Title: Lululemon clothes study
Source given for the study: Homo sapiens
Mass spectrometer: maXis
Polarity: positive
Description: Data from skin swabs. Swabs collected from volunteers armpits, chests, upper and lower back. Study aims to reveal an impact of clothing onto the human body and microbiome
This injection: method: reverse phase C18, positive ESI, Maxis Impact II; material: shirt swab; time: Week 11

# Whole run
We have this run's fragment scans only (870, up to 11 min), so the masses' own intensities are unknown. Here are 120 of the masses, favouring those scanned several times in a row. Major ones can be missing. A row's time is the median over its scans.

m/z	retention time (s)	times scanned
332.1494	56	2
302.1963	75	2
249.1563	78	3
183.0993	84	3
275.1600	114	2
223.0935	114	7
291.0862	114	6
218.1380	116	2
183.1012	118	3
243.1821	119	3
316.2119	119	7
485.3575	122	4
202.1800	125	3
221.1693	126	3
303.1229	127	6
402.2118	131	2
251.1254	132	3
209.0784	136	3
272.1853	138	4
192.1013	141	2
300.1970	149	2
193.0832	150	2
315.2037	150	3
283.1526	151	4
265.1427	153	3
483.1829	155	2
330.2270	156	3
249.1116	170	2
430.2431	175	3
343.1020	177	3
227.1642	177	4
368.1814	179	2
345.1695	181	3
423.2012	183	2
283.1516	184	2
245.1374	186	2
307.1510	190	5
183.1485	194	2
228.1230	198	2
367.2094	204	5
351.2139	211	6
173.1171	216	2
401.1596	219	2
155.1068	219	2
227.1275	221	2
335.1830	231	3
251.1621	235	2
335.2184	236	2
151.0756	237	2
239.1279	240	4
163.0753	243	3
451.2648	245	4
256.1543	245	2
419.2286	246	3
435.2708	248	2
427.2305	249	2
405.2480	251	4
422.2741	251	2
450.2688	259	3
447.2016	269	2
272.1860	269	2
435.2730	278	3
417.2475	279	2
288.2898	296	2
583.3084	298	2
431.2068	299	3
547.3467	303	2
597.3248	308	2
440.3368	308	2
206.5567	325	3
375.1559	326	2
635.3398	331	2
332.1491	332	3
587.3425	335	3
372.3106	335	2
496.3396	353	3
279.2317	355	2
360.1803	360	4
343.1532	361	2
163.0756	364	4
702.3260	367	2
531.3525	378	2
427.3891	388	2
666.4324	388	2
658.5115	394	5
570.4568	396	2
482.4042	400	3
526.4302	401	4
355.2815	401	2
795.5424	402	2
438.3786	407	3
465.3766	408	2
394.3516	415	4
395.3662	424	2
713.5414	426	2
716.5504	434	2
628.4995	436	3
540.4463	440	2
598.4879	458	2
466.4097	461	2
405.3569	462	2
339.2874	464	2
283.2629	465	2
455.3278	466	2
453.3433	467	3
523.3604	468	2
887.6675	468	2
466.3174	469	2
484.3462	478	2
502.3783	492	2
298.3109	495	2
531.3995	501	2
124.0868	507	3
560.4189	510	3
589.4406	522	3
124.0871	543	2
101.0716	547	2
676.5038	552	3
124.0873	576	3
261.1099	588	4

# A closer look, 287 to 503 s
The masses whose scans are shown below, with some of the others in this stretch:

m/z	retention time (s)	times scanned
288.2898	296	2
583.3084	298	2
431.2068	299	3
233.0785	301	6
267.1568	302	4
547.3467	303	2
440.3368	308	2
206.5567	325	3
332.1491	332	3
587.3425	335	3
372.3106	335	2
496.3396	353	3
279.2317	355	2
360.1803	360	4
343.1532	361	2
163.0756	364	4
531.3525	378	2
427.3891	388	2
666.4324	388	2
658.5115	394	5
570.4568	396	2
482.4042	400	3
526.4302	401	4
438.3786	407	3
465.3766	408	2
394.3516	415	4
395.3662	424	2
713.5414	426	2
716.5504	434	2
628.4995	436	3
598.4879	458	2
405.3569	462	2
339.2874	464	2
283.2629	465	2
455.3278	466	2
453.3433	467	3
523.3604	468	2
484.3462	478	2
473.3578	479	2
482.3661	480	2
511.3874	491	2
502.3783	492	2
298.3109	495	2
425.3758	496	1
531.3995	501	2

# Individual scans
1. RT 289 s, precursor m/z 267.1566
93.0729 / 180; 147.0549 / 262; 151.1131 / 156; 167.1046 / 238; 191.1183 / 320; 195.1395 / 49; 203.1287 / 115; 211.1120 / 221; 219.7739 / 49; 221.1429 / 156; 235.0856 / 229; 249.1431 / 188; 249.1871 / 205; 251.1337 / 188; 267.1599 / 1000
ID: Tentative composition C15H23O4+. This scan alone may not settle the call.

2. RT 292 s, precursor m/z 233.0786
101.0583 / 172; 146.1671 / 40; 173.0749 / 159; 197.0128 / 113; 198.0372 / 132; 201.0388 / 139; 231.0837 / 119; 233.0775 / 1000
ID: Tentative composition C11H14NaO4+. This scan alone may not settle the call.

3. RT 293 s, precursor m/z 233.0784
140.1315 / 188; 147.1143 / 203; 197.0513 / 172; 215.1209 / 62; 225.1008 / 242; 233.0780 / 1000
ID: Tentative composition C11H14NaO4+. This scan alone may not settle the call.

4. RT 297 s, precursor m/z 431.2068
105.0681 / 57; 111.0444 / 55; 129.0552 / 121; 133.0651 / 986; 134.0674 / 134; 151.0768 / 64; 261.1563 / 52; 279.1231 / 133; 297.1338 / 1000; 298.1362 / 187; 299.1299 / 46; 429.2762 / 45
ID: Tentative composition C24H31O7+. (p = 0.67).
Assigned peaks: m/z 299.1299 C18H19O4+ (loss of C6H12O3) | m/z 297.1338 C15H21O6+ (loss of C9H10O) | m/z 279.1231 C15H19O5+ (loss of C9H12O2) | m/z 151.0768 C9H11O2+ | m/z 133.0651 C9H9O+ | m/z 129.0552 C6H9O3+ | m/z 111.0444 C6H7O2+ | m/z 105.0681 C8H9+

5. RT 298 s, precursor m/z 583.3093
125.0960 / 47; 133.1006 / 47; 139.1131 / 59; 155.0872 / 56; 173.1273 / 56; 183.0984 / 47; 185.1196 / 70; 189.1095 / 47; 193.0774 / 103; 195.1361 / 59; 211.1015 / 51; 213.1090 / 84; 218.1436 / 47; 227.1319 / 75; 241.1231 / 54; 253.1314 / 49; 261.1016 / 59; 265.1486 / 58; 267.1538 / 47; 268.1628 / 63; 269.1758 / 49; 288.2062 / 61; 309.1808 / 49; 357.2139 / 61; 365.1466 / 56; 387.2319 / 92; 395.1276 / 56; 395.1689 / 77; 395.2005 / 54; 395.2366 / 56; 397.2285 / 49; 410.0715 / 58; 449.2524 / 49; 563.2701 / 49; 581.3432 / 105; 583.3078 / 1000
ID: Tentative composition C28H48NaO11+. This ion alone may not settle the call. (p = 0.80).
Assigned peaks: m/z 583.3078 C28H48NaO11+ (precursor) | m/z 395.2366 C20H36NaO6+ (loss of C8H12O5) | m/z 395.2005 C19H32NaO7+ (loss of C9H16O4) | m/z 395.1689 C18H28NaO8+ (loss of C10H20O3) | m/z 395.1276 C17H24NaO9+ (loss of C11H24O2) | m/z 365.1466 C15H25O10+ | m/z 357.2139 C15H33O9+ | m/z 269.1758 C15H25O4+ | m/z 267.1538 C13H24NaO4+ | m/z 241.1231 C16H17O2+ | m/z 213.1090 C9H18NaO4+ | m/z 183.0984 C8H16NaO3+ | m/z 155.0872 C12H11+ | m/z 139.1131 C9H15O+ | m/z 125.0960 C8H13O+

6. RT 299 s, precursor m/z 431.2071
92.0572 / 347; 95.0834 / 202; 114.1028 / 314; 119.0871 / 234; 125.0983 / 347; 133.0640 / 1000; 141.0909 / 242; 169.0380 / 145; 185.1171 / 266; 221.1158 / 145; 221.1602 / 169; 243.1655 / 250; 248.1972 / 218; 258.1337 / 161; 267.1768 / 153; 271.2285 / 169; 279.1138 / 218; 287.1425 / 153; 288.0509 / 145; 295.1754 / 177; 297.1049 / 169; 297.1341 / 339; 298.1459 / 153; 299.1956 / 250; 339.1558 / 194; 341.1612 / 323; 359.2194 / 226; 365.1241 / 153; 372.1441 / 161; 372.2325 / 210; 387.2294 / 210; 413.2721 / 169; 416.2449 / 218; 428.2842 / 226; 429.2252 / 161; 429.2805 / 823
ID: Composition C24H31O7+; not identified further. This scan alone may not settle the call. Much of the strong signal is not assigned to this ion.

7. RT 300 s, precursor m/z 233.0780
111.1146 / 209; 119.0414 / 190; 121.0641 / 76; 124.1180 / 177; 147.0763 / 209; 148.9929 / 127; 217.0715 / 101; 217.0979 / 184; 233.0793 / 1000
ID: Tentative composition C11H14NaO4+. This scan alone may not settle the call.

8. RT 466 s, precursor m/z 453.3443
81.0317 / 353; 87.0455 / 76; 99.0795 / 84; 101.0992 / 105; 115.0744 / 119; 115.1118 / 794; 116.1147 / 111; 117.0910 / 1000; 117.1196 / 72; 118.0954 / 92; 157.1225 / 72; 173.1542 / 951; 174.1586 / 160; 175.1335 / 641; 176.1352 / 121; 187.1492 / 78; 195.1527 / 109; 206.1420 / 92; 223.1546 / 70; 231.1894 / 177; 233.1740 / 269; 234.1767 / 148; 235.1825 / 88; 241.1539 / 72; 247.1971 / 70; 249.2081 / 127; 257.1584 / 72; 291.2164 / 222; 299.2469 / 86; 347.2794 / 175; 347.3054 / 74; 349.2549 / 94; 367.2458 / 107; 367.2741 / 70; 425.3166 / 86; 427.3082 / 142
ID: Tentative composition C23H49O8+. (p = 0.59).
Assigned peaks: m/z 349.2549 C18H37O6+ (loss of C5H12O2) | m/z 347.2794 C19H39O5+ (loss of C4H10O3) | m/z 291.2164 C15H31O5+ (loss of C8H18O3) | m/z 249.2081 C13H29O4+ | m/z 233.1740 C12H25O4+ | m/z 223.1546 C10H23O5+ | m/z 187.1492 C14H19+ | m/z 175.1335 C9H19O3+ | m/z 173.1542 C10H21O2+ | m/z 157.1225 C9H17O2+ | m/z 117.0910 C6H13O2+ | m/z 115.1118 C7H15O+ | m/z 115.0744 C6H11O2+ | m/z 99.0795 C6H11O+ | m/z 87.0455 C4H7O2+ | m/z 81.0317 C5H5O+
Structure candidates for C23H48O8 [M+H]+, most likely first: CCOC(C)COC(C)COC(C)COC(C)COC(C)COC(C)COC(C)CO (0.07) | CCOCC(C)OCC(C)OCC(C)OCC(C)OCC(C)OCC(C)OCC(C)O (0.07) | not listed (0.86)

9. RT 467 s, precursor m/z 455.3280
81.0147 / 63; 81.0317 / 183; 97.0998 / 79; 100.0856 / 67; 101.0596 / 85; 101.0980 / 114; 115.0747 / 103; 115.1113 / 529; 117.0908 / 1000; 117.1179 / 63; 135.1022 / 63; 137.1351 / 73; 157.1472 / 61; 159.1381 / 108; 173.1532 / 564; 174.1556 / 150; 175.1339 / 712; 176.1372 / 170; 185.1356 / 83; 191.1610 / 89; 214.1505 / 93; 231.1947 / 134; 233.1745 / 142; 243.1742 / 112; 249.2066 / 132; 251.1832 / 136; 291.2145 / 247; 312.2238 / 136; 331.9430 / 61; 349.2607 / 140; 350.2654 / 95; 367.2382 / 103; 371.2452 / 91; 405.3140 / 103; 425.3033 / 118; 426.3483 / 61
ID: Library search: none. No confident formula. Small ions: 101.0980 C6H13O+, 97.0998 C7H13+.

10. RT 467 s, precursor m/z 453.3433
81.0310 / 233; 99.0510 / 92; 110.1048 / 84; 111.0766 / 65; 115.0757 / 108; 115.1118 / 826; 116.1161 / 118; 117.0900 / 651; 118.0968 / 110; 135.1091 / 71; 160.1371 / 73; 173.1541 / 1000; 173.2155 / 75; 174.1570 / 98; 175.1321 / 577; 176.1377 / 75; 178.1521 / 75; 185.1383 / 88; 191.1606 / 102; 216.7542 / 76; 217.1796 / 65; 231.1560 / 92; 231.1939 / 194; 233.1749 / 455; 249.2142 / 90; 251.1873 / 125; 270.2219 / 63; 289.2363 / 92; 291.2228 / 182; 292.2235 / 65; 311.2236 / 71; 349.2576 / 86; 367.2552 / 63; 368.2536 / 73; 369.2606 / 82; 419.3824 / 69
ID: Tentative composition C23H49O8+. (p = 0.59).
Assigned peaks: m/z 369.2606 C21H37O5+ | m/z 349.2576 C18H37O6+ (loss of C5H12O2) | m/z 289.2363 C16H33O4+ (loss of C7H16O4) | m/z 251.1873 C12H27O5+ | m/z 233.1749 C12H25O4+ | m/z 231.1939 C13H27O3+ | m/z 217.1796 C12H25O3+ | m/z 175.1321 C9H19O3+ | m/z 173.1541 C10H21O2+ | m/z 117.0900 C6H13O2+ | m/z 115.1118 C7H15O+ | m/z 115.0757 C6H11O2+
Structure candidates for C23H48O8 [M+H]+, most likely first: CCOC(C)COC(C)COC(C)COC(C)COC(C)COC(C)COC(C)CO (0.07) | CCOCC(C)OCC(C)OCC(C)OCC(C)OCC(C)OCC(C)OCC(C)O (0.07) | not listed (0.86)

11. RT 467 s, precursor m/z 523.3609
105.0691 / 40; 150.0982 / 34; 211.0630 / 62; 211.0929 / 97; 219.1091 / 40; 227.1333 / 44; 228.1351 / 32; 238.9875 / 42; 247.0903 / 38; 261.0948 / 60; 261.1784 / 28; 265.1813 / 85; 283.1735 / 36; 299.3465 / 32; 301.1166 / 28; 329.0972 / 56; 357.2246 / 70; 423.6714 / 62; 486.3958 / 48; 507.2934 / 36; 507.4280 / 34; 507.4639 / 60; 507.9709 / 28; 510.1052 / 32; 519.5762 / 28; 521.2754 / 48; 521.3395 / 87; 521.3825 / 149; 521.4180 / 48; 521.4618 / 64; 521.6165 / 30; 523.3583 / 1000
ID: Composition C28H52NaO7+; not identified further. This ion alone may not settle the call.

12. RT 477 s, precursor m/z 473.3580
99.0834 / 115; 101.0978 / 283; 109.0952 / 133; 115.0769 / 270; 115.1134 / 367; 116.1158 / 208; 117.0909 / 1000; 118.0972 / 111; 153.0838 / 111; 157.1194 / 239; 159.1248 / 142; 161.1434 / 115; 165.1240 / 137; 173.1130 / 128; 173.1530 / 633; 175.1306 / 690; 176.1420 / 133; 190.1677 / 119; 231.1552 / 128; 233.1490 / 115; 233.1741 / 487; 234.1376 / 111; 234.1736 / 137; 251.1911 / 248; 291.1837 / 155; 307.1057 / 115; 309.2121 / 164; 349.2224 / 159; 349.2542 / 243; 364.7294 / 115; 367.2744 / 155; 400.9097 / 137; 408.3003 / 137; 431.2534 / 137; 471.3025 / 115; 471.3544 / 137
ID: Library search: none. No confident formula. Small ions: 118.0972 C4H12N3O+, 115.1134 C7H15O+, 101.0978 C6H13O+.

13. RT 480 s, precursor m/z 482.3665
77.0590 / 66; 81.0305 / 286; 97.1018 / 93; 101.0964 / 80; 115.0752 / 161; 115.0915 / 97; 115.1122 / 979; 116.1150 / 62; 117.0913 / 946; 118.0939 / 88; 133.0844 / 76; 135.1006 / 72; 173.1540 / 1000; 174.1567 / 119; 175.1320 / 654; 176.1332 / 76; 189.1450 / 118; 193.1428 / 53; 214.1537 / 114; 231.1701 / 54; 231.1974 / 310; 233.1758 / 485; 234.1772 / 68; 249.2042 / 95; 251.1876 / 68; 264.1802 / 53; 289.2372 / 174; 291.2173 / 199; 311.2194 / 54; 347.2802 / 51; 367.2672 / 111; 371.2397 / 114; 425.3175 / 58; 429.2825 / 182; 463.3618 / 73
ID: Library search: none. No confident formula. Small ions: 135.1006 C6H15O3+, 97.1018 C7H13+, 77.0590 C3H9O2+.

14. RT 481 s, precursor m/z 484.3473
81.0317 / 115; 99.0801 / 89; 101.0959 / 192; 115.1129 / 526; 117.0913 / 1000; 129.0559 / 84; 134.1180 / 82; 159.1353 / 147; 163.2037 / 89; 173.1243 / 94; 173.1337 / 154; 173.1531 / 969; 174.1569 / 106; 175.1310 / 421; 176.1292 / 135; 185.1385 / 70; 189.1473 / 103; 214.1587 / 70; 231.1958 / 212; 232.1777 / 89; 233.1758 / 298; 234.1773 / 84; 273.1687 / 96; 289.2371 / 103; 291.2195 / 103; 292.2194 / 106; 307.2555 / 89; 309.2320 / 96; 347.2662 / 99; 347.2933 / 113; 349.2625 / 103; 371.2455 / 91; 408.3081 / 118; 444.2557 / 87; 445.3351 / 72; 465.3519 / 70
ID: Ion C23H50NO9+, likely [M+NH4]+ of C23H46O9; structure open. (p = 0.75).
Assigned peaks: m/z 371.2455 C20H35O6+ | m/z 291.2195 C15H31O5+ (loss of C8H19NO4) | m/z 289.2371 C16H33O4+ (loss of C7H17NO5) | m/z 233.1758 C12H25O4+ | m/z 231.1958 C13H27O3+ | m/z 214.1587 C15H20N+ | m/z 189.1473 C10H21O3+ | m/z 176.1292 C8H18NO3+ | m/z 175.1310 C9H19O3+ | m/z 173.1531 C10H21O2+ | m/z 173.1337 C13H17+ | m/z 129.0559 C6H9O3+ | m/z 117.0913 C6H13O2+ | m/z 115.1129 C7H15O+ | m/z 101.0959 C6H13O+ | m/z 99.0801 C6H11O+ | m/z 81.0317 C5H5O+

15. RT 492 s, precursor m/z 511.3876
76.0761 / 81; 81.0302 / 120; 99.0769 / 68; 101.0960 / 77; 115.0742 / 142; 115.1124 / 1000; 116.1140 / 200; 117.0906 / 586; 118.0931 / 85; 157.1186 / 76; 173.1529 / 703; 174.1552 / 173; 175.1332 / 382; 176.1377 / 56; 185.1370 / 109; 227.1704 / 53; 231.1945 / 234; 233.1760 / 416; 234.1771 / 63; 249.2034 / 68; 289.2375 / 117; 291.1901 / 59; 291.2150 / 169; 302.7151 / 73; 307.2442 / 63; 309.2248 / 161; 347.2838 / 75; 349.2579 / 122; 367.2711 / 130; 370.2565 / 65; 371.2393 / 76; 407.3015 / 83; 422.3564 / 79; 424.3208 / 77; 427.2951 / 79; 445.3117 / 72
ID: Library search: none. Tentative formulas, best first: C32H51N2O3+, score 0.18. Small ions: 76.0761 C3H10NO+.

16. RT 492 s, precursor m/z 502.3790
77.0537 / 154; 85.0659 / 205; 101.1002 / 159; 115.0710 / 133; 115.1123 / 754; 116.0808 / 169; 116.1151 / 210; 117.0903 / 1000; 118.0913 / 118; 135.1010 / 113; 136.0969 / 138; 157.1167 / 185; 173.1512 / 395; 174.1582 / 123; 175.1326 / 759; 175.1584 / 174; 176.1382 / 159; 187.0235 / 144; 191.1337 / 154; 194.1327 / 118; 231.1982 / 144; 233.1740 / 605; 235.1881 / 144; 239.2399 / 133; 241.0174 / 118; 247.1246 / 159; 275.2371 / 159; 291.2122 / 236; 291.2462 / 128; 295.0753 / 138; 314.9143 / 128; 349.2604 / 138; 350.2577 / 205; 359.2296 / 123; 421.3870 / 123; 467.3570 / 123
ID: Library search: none. No confident formula. Small ions: 174.1582 C8H20N3O+, 135.1010 C6H15O3+.

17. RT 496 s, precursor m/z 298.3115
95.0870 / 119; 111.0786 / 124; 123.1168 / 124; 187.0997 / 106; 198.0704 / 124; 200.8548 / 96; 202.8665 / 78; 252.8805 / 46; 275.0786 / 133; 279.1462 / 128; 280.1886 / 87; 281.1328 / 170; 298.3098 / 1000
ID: Tentative composition C19H40NO+. This scan alone may not settle the call.

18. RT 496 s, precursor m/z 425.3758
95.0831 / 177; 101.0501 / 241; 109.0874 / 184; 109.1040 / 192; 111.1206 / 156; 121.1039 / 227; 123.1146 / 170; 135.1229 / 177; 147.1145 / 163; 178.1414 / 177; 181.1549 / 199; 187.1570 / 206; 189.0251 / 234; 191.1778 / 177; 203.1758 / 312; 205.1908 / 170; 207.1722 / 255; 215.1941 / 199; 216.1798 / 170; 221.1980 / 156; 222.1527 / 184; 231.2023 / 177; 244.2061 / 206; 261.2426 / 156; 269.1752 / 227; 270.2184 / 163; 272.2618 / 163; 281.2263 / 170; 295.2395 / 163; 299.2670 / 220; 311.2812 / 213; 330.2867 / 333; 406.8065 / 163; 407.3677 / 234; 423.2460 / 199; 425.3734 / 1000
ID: Tentative composition C30H49O+. This scan alone may not settle the call. Much of the strong signal is not assigned to this ion.

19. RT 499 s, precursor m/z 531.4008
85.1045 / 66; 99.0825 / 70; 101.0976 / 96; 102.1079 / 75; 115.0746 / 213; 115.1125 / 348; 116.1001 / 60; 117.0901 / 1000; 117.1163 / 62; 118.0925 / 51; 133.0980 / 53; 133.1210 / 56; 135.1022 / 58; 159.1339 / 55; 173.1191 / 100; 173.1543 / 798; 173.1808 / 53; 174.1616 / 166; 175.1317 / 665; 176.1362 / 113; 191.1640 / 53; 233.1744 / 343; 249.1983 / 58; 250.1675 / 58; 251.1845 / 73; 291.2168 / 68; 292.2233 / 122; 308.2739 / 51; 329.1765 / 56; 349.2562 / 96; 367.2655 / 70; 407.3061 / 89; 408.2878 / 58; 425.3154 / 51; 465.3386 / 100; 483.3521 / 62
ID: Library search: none. No confident formula. Small ions: 174.1616 C8H20N3O+, 133.1210 C7H17O2+.

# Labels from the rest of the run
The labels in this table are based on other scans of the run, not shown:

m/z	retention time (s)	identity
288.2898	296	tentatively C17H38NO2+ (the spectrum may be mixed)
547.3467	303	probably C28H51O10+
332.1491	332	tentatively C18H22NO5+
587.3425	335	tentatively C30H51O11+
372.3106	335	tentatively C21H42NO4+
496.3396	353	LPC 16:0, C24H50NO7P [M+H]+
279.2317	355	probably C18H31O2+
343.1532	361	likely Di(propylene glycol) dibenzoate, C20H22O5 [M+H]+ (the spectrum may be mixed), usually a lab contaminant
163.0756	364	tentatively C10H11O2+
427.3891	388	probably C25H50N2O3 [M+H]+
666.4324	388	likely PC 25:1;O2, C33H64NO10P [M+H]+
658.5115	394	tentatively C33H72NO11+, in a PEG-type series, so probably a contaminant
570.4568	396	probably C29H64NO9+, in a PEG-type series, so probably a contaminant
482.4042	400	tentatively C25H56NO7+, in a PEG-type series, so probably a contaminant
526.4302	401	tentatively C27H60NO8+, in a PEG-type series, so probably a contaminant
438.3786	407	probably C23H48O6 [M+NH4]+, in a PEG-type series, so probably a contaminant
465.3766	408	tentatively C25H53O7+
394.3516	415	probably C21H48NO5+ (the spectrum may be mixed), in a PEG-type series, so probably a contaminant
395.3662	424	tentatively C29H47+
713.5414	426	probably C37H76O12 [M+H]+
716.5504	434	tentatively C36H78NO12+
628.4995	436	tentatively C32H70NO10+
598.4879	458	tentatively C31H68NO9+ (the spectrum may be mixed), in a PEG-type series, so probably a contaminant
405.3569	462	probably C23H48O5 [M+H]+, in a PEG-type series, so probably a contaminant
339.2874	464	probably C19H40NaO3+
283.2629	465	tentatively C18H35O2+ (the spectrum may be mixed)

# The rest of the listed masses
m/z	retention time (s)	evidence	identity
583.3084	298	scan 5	tentatively C28H48NaO11+
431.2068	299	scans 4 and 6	tentatively C24H31O7+
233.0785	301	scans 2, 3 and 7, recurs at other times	tentatively C11H14NaO4+ (perhaps background, or a peak's tail)
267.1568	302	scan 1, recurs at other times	tentatively C15H23O4+ (perhaps background, or a peak's tail)
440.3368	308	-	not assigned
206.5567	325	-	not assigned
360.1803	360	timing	probably [M+NH4]+ of the molecule that gives 343.1532 (likely Di(propylene glycol) dibenzoate), usually a lab contaminant
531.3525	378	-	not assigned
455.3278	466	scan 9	not assigned
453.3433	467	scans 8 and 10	tentatively C23H49O8+
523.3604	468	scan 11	probably C28H52NaO7+
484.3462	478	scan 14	probably C23H46O9 [M+NH4]+
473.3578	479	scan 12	not assigned
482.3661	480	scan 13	not assigned
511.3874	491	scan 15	not assigned
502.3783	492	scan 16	not assigned
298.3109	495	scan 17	tentatively C19H40NO+
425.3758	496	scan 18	tentatively C30H49O+ (the spectrum may be mixed)
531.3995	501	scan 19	not assigned

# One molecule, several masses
- At 361 s, 2 masses probably come from one molecule, likely Di(propylene glycol) dibenzoate (C20H22O5), usually a lab contaminant: 343.1532 [M+H]+ and 360.1803 [M+NH4]+.